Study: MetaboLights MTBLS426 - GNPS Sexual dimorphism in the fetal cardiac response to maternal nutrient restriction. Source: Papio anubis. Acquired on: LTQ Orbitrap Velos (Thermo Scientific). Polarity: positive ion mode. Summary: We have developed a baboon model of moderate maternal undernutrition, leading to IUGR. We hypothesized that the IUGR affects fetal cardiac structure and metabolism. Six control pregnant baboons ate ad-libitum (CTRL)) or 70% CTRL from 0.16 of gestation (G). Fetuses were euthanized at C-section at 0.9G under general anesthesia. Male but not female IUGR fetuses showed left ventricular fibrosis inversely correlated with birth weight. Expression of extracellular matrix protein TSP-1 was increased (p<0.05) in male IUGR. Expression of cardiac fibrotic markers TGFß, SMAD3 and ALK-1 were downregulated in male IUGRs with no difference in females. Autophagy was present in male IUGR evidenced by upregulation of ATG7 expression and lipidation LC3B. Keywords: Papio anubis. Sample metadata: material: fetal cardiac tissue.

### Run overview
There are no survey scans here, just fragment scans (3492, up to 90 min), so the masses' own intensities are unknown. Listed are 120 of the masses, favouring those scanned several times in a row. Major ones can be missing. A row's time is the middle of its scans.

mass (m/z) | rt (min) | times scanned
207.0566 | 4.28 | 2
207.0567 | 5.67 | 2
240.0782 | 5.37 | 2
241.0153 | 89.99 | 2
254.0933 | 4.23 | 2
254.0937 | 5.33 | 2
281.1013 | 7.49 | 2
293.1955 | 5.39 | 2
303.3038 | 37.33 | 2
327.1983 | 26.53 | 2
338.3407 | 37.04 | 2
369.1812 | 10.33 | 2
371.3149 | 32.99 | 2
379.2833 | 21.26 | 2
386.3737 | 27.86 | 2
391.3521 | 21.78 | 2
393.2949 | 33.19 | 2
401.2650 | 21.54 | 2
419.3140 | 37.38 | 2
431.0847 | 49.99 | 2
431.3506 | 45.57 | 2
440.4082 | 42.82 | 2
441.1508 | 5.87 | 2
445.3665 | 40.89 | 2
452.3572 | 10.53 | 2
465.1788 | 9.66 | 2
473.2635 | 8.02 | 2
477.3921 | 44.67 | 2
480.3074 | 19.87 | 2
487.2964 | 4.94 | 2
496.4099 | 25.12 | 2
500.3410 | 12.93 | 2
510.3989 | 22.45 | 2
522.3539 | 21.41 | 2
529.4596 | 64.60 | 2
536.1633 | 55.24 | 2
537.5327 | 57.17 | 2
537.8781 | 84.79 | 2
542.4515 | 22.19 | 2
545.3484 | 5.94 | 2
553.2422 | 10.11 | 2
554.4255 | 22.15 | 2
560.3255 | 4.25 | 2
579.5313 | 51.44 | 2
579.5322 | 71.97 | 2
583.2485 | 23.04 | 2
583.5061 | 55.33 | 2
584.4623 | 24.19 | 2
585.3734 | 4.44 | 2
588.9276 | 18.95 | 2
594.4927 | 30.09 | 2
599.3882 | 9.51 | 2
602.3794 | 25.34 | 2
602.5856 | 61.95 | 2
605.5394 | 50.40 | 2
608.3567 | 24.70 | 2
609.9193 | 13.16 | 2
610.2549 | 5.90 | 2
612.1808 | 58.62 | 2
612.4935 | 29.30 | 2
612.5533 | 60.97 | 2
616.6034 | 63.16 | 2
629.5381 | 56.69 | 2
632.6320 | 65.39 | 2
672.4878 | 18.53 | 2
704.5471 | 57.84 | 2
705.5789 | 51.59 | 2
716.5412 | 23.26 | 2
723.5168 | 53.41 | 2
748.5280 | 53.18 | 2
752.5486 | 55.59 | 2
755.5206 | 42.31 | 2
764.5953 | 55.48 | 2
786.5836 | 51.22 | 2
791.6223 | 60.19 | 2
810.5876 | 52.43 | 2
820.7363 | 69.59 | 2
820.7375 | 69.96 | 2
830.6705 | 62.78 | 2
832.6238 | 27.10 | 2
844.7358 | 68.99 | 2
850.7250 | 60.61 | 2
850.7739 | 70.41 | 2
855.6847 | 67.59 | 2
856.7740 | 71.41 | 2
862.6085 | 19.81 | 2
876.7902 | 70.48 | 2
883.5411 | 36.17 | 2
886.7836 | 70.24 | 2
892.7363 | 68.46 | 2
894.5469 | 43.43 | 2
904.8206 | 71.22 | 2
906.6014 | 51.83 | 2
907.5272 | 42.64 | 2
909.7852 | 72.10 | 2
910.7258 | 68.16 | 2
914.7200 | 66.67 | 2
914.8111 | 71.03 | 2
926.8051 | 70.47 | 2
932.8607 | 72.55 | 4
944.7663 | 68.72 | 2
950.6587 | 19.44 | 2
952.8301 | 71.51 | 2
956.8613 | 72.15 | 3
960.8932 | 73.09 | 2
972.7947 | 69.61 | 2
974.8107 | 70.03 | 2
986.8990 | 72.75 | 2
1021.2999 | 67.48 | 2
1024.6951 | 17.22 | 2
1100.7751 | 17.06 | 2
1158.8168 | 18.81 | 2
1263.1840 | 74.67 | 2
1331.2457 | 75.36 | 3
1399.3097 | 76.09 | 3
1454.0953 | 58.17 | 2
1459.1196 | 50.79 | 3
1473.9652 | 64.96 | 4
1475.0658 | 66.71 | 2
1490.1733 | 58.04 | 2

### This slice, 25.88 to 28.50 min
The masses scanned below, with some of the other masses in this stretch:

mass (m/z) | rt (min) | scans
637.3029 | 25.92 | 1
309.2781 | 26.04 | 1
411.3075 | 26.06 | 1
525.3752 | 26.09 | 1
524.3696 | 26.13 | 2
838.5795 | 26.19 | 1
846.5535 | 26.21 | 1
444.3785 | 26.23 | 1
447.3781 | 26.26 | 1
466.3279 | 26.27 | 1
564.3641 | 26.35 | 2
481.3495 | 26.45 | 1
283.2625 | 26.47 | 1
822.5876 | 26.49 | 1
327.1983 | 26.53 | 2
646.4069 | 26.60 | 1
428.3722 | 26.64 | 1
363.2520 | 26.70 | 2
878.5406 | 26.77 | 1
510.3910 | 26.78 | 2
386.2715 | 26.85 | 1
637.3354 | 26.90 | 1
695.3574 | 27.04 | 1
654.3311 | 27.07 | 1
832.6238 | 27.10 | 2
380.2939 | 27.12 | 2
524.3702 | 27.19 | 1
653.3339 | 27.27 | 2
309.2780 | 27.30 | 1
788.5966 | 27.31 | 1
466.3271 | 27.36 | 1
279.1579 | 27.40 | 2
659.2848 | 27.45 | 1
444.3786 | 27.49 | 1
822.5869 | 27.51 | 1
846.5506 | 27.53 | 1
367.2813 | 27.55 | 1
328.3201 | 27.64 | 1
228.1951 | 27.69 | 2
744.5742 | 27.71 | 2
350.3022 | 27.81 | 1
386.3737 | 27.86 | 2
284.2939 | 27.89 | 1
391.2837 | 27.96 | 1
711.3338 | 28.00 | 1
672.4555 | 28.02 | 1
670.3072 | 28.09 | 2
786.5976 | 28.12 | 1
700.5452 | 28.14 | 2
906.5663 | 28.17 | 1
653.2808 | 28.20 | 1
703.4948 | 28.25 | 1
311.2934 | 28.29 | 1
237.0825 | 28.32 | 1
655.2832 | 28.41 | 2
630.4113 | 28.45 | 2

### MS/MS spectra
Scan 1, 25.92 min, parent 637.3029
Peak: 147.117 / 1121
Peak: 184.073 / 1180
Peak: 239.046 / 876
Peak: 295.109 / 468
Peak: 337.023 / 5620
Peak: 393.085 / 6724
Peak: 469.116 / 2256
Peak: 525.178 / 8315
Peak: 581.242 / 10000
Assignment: [M+H]+ of C33H50O8P2; a weak lead is CC(C)(C)c1ccc(OP2(=O)OCC3(CO2)COP(=O)(Oc2ccc(C(C)(C)C)cc2C(C)(C)C)OC3)c(C(C)(C)C)c1 or something close to it. Class: Organic phosphoric acids and derivatives.
Peak assignments: 147.117 C11H15+; 239.046 C11H12O4P+; 295.109 C15H20O4P+; 337.023 C11H15O8P2+; 393.085 C15H23O8P2+; 469.116 C21H27O8P2+; 525.178 C25H35O8P2+; 581.242 C29H43O8P2+ (loss of C4H8)
Candidates for C33H50O8P2 [M+H]+, with the chance of each: CC(C)(C)c1ccc(OP2(=O)OCC3(CO2)COP(=O)(Oc2ccc(C(C)(C)C)cc2C(C)(C)C)OC3)c(C(C)(C)C)c1 (38%); not listed (62%)

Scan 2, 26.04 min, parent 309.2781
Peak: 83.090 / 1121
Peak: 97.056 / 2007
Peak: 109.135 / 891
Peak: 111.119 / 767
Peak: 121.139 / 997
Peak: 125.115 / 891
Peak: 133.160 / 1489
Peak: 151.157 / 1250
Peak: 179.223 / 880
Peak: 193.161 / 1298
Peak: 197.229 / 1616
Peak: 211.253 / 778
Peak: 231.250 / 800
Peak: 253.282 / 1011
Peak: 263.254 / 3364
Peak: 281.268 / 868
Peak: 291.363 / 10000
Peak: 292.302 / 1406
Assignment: Best ion formula, uncertain: C20H37O2+. Much of the strong signal is not assigned to this ion.

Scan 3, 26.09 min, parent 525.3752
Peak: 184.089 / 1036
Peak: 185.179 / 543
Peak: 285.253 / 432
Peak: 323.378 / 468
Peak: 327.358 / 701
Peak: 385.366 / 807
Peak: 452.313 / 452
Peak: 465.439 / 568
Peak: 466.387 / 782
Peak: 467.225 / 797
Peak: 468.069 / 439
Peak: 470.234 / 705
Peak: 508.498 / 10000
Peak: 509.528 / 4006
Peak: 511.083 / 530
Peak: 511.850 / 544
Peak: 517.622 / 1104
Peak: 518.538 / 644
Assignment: Best ion formula, uncertain: C26H55NO7P+. What was isolated is the M+1 isotope of that ion.

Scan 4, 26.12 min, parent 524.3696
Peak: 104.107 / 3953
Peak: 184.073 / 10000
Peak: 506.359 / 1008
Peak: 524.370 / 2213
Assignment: Fragments are those of a lysophosphatidylcholine. Mass fits LPC 18:0, C26H54NO7P, as [M+H]+.
Peak assignments: 104.107 C5H14NO+; 184.073 C5H15NO4P+; 506.359 C26H53NO6P+ (loss of H2O); 524.370 C26H55NO7P+ precursor

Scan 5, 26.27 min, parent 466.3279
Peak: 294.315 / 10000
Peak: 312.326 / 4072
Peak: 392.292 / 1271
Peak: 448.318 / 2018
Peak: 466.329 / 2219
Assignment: Likely formula C23H48NO6P ([M+H]+, ion C23H49NO6P+). Class: Glycerophospholipids.
Peak assignments: 294.315 C20H40N+; 312.326 C20H42NO+; 392.292 C20H43NO4P+ (loss of C3H6O2); 448.318 C23H47NO5P+ (loss of H2O); 466.329 C23H49NO6P+ precursor

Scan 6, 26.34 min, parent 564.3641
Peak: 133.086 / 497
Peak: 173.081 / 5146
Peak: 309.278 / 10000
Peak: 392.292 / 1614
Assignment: Ranked ion formulas (unconfirmed): C28H55NO8P+ 0.49. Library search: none.

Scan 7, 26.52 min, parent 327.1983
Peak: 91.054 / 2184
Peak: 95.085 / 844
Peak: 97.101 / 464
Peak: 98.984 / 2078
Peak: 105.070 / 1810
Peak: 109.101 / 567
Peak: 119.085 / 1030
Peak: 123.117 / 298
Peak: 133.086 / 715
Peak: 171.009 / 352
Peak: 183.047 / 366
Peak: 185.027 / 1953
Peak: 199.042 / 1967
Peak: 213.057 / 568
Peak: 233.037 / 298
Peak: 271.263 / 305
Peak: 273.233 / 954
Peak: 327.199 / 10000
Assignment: Likely formula C18H30O3S ([M+H]+, ion C18H31O3S+). Class: Benzene and substituted derivatives.
Peak assignments: 91.054 C7H7+; 95.085 C7H11+; 97.101 C7H13+; 105.070 C8H9+; 109.101 C8H13+; 119.085 C9H11+; 123.117 C9H15+; 183.047 C9H11O2S+; 185.027 C8H9O3S+; 199.042 C9H11O3S+; 213.057 C10H13O3S+; 327.199 C18H31O3S+ precursor
Candidates for C18H30O3S [M+H]+, with the chance of each: 2-dodecylbenzenesulfonic acid, CCCCCCCCCCCCc1ccccc1S(=O)(=O)O (10%); Dodecylbenzenesulfonic acid, CCCCCCCCCCCCc1ccc(S(=O)(=O)O)cc1 (5%); not listed (85%)

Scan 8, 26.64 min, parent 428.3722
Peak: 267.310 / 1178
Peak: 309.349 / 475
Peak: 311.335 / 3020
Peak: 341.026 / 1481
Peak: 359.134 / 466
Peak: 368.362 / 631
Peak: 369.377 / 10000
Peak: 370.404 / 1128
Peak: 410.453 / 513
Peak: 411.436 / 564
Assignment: Best ion formula, uncertain: C25H50NO4+. Much of the strong signal is not assigned to this ion.

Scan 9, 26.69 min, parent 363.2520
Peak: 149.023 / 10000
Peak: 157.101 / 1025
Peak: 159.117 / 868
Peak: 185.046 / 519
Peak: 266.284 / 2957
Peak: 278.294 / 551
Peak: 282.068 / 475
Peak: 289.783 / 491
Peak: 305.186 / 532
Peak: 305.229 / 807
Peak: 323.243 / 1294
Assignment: [M+H]+ of C22H34O4; a weak lead is Diheptyl phthalate, CCCCCCCOC(=O)c1ccccc1C(=O)OCCCCCCC or something close to it. Class: Benzene and substituted derivatives.
Peak assignments: 149.023 C8H5O3+; 157.101 C12H13+; 159.117 C12H15+
Candidates for C22H34O4 [M+H]+, with the chance of each: Diheptyl phthalate, CCCCCCCOC(=O)c1ccccc1C(=O)OCCCCCCC (25%); Diisoheptyl phthalate, CC(C)CCCCOC(=O)c1ccccc1C(=O)OCCCCC(C)C (6%); not listed (69%)

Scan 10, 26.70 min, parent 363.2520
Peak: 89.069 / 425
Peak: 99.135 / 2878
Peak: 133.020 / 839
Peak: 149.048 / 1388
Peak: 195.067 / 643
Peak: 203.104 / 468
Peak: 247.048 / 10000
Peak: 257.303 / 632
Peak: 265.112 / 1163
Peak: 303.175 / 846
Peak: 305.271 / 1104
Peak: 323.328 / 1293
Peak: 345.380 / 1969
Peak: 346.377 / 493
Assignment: Ion formula C22H35O4+; adduct and structure open. This scan alone may not settle the call. Much of the strong signal is not assigned to this ion.

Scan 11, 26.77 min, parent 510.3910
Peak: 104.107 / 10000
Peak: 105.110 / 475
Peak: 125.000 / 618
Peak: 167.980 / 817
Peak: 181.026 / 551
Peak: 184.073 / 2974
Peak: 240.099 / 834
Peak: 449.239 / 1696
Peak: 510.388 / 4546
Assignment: [M+H]+ of LPC O-18:0, C26H56NO6P; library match, given at the level the spectrum supports. Belongs to ether lysophosphatidylcholine.
Peak assignments: 104.107 C5H14NO+; 125.000 C2H6O4P+; 181.026 C5H10O5P+; 184.073 C5H15NO4P+; 240.099 C8H19NO5P+; 510.388 C26H57NO6P+ precursor

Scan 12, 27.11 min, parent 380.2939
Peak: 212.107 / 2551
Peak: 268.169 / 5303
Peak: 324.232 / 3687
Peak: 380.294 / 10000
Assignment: Likely formula C26H37NO ([M+H]+, ion C26H38NO+).
Peak assignments: 212.107 C14H14NO+; 268.169 C18H22NO+; 324.232 C22H30NO+ (loss of C4H8); 380.294 C26H38NO+ precursor
Candidates for C26H37NO [M+H]+, with the chance of each: 2-phenyl-N-(2,4,6-tritert-butylphenyl)acetamide, CC(C)(C)c1cc(C(C)(C)C)c(NC(=O)Cc2ccccc2)c(C(C)(C)C)c1 (22%); Cc1ccc(C(=O)Nc2c(C(C)(C)C)cc(C(C)(C)C)cc2C(C)(C)C)cc1 (in silico) (4%); not listed (74%)

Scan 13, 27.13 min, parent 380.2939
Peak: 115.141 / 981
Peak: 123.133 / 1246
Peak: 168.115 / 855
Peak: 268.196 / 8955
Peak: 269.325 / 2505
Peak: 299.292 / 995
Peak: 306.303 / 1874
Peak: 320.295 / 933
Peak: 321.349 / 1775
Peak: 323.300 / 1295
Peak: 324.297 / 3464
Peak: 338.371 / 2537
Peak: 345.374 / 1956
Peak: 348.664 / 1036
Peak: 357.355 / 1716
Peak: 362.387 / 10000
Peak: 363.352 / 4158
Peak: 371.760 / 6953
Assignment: Ion formula C26H38NO+; adduct and structure open. This scan alone may not settle the call. Much of the strong signal is not assigned to this ion.

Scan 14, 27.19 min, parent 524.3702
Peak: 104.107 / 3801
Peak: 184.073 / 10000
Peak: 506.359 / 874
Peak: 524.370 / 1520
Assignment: LPC 18:0, C26H54NO7P, [M+H]+; lysophosphatidylcholine by its class-specific fragments.
Peak assignments: 104.107 C5H14NO+; 184.073 C5H15NO4P+; 506.359 C26H53NO6P+ (loss of H2O); 524.370 C26H55NO7P+ precursor

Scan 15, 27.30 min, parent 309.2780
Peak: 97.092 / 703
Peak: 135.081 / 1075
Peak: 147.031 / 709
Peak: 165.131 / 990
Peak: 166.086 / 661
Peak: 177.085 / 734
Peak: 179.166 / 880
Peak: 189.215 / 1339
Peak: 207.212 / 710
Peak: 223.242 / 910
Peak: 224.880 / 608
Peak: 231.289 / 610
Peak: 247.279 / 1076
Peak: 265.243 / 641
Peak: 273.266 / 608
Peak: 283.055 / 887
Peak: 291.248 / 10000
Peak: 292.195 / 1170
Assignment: Best ion formula, uncertain: C20H37O2+. Much of the strong signal is not assigned to this ion.

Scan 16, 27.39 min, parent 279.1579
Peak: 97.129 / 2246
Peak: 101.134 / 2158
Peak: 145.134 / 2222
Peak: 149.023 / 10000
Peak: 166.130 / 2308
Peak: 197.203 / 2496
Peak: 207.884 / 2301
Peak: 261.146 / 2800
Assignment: Likely formula C16H22O4 ([M+H]+, ion C16H23O4+).

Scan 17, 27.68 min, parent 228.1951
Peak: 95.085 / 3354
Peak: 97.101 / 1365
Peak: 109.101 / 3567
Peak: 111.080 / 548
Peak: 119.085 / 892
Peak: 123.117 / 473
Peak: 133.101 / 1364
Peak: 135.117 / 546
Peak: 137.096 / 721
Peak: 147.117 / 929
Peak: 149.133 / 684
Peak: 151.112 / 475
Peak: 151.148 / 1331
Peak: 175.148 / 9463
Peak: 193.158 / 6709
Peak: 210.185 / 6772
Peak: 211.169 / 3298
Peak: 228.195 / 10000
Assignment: Ion formula C13H26NO2+; adduct and structure open. Class: Fatty Acyls.
Peak assignments: 95.085 C7H11+; 97.101 C7H13+; 109.101 C8H13+; 111.080 C7H11O+; 119.085 C9H11+; 123.117 C9H15+; 133.101 C10H13+; 135.117 C10H15+; 147.117 C11H15+; 149.133 C11H17+; 151.112 C10H15O+; 151.148 C11H19+ (loss of C2H7NO2); 175.148 C13H19+ (loss of 2 H2O + NH3); 193.158 C13H21O+ (loss of H2O + NH3); 210.185 C13H24NO+ (loss of H2O); 211.169 C13H23O2+ (loss of NH3); 228.195 C13H26NO2+ precursor

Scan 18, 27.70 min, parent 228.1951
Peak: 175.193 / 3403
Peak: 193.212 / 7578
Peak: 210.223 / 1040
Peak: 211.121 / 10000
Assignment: Best ion formula, uncertain: C13H26NO2+. Much of the strong signal is not assigned to this ion.

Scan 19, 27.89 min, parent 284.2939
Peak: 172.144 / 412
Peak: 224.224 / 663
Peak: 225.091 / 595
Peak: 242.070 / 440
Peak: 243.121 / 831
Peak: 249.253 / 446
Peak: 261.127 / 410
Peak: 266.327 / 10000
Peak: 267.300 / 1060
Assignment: Best ion formula, uncertain: C18H38NO+. Much of the strong signal is not assigned to this ion.

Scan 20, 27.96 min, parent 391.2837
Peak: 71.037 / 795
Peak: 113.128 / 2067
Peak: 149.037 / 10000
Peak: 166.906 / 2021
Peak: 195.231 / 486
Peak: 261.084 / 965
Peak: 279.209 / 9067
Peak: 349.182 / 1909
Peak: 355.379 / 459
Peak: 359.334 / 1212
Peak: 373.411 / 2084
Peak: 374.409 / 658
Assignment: Best ion formula, uncertain: C24H39O4+. Much of the strong signal is not assigned to this ion.

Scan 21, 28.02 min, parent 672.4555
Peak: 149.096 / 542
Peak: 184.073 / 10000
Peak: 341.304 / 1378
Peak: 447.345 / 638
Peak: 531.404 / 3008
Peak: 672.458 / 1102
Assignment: Lipid: PC 28:3 (C36H66NO8P, [M+H]+).
Peak assignments: 149.096 C10H13O+; 184.073 C5H15NO4P+; 341.304 C21H41O3+; 447.345 C28H47O4+; 531.404 C33H55O5+; 672.458 C36H67NO8P+ precursor

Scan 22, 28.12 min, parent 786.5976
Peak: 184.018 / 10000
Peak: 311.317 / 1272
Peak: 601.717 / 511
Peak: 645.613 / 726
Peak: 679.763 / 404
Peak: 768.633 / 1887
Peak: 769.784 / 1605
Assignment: Best ion formula, uncertain: C44H85NO8P+. Much of the strong signal is not assigned to this ion.

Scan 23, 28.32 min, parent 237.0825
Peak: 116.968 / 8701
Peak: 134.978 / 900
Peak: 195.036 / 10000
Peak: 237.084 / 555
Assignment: Reads as inorganic or metal-containing ion.

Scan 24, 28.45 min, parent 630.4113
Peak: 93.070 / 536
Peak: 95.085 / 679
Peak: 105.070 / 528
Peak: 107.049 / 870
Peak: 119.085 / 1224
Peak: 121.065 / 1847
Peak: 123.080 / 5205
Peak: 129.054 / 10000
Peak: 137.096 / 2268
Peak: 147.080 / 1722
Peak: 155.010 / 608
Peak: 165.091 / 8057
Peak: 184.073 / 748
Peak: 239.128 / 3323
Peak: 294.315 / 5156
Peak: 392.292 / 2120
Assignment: Best ion formula, uncertain: C33H61NO8P+. This scan alone may not settle the call.
Peak assignments: 93.070 C7H9+; 95.085 C7H11+; 105.070 C8H9+; 107.049 C7H7O+; 119.085 C9H11+; 121.065 C8H9O+; 123.080 C8H11O+; 129.054 C6H9O3+; 137.096 C9H13O+; 147.080 C10H11O+; 155.010 C3H8O5P+; 165.091 C10H13O2+; 184.073 C5H15NO4P+; 239.128 C13H19O4+; 294.315 C20H40N+; 392.292 C20H43NO4P+
Candidates for C33H60NO8P [M+H]+, with the chance of each: CCCCCC=CCC=CCC=CCCCCCCCCC(=O)OCC(O)COP(=O)(O)OCCNC(=O)CCCCC (11%); not listed (89%)

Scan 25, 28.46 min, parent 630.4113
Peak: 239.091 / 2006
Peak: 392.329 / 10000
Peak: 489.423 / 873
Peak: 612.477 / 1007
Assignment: Best ion formula, uncertain: C33H61NO8P+.
Peak assignments: 239.091 C12H15O5+; 392.329 C21H47NO3P+
Candidates for C33H60NO8P [M+H]+, with the chance of each: CCCCCC=CCC=CCC=CCCCCCCCCC(=O)OCC(O)COP(=O)(O)OCCNC(=O)CCCCC (18%); not listed (82%)

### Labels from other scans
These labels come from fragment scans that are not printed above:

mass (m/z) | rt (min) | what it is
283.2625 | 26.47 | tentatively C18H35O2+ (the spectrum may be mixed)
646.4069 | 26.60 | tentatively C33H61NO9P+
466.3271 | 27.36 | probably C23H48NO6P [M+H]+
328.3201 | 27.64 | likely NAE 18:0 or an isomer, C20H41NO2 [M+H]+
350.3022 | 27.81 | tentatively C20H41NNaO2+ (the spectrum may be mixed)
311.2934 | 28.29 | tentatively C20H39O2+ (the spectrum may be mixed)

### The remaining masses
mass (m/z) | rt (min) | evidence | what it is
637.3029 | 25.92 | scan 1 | tentatively CC(C)(C)c1ccc(OP2(=O)OCC3(CO2)COP(=O)(Oc2ccc(C(C)(C)C)cc2C(C)(C)C)OC3)c(C(C)(C)C)c1 or an isomer, C33H50O8P2 [M+H]+, usually a lab contaminant
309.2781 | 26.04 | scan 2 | tentatively C20H37O2+ (the spectrum may be mixed)
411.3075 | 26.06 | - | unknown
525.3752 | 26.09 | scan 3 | perhaps an isotope peak of C26H55NO7P+
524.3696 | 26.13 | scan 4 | LPC 18:0, C26H54NO7P [M+H]+
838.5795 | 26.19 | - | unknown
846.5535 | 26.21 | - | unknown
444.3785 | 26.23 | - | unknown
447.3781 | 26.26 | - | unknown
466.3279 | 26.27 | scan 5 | probably C23H48NO6P [M+H]+
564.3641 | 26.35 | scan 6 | unknown
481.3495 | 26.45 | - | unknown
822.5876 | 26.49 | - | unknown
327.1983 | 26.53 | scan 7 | probably C18H30O3S [M+H]+
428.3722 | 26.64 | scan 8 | tentatively C25H50NO4+ (the spectrum may be mixed)
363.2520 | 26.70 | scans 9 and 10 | tentatively Diheptyl phthalate or an isomer, C22H34O4 [M+H]+, usually a lab contaminant
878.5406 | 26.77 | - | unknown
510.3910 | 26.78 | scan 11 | putatively LPC O-18:0, C26H56NO6P [M+H]+
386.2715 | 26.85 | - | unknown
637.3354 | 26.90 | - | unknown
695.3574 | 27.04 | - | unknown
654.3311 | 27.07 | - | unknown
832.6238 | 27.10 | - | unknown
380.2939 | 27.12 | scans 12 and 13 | probably C26H37NO [M+H]+
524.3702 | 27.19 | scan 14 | LPC 18:0, C26H54NO7P [M+H]+
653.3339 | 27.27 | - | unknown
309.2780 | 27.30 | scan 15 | tentatively C20H37O2+ (the spectrum may be mixed)
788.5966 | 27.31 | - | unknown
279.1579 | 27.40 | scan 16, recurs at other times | probably C16H22O4 [M+H]+ (perhaps background, or a peak's tail)
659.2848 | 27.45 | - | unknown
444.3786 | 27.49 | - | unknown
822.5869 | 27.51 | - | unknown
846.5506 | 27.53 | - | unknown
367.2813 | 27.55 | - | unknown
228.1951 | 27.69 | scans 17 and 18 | C13H26NO2+
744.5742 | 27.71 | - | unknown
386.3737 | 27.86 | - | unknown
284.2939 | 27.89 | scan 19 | tentatively C18H38NO+ (the spectrum may be mixed)
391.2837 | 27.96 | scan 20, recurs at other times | tentatively C24H39O4+ (the spectrum may be mixed) (perhaps background, or a peak's tail)
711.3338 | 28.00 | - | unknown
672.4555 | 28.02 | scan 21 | PC 28:3, C36H66NO8P [M+H]+
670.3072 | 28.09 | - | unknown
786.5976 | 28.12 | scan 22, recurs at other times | tentatively C44H85NO8P+ (the spectrum may be mixed) (perhaps background, or a peak's tail)
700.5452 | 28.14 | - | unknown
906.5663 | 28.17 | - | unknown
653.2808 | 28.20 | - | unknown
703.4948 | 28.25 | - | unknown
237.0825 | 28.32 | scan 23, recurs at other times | probably an inorganic or metal-containing ion (perhaps background, or a peak's tail)
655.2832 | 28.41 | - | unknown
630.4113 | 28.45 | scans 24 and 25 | tentatively C33H61NO8P+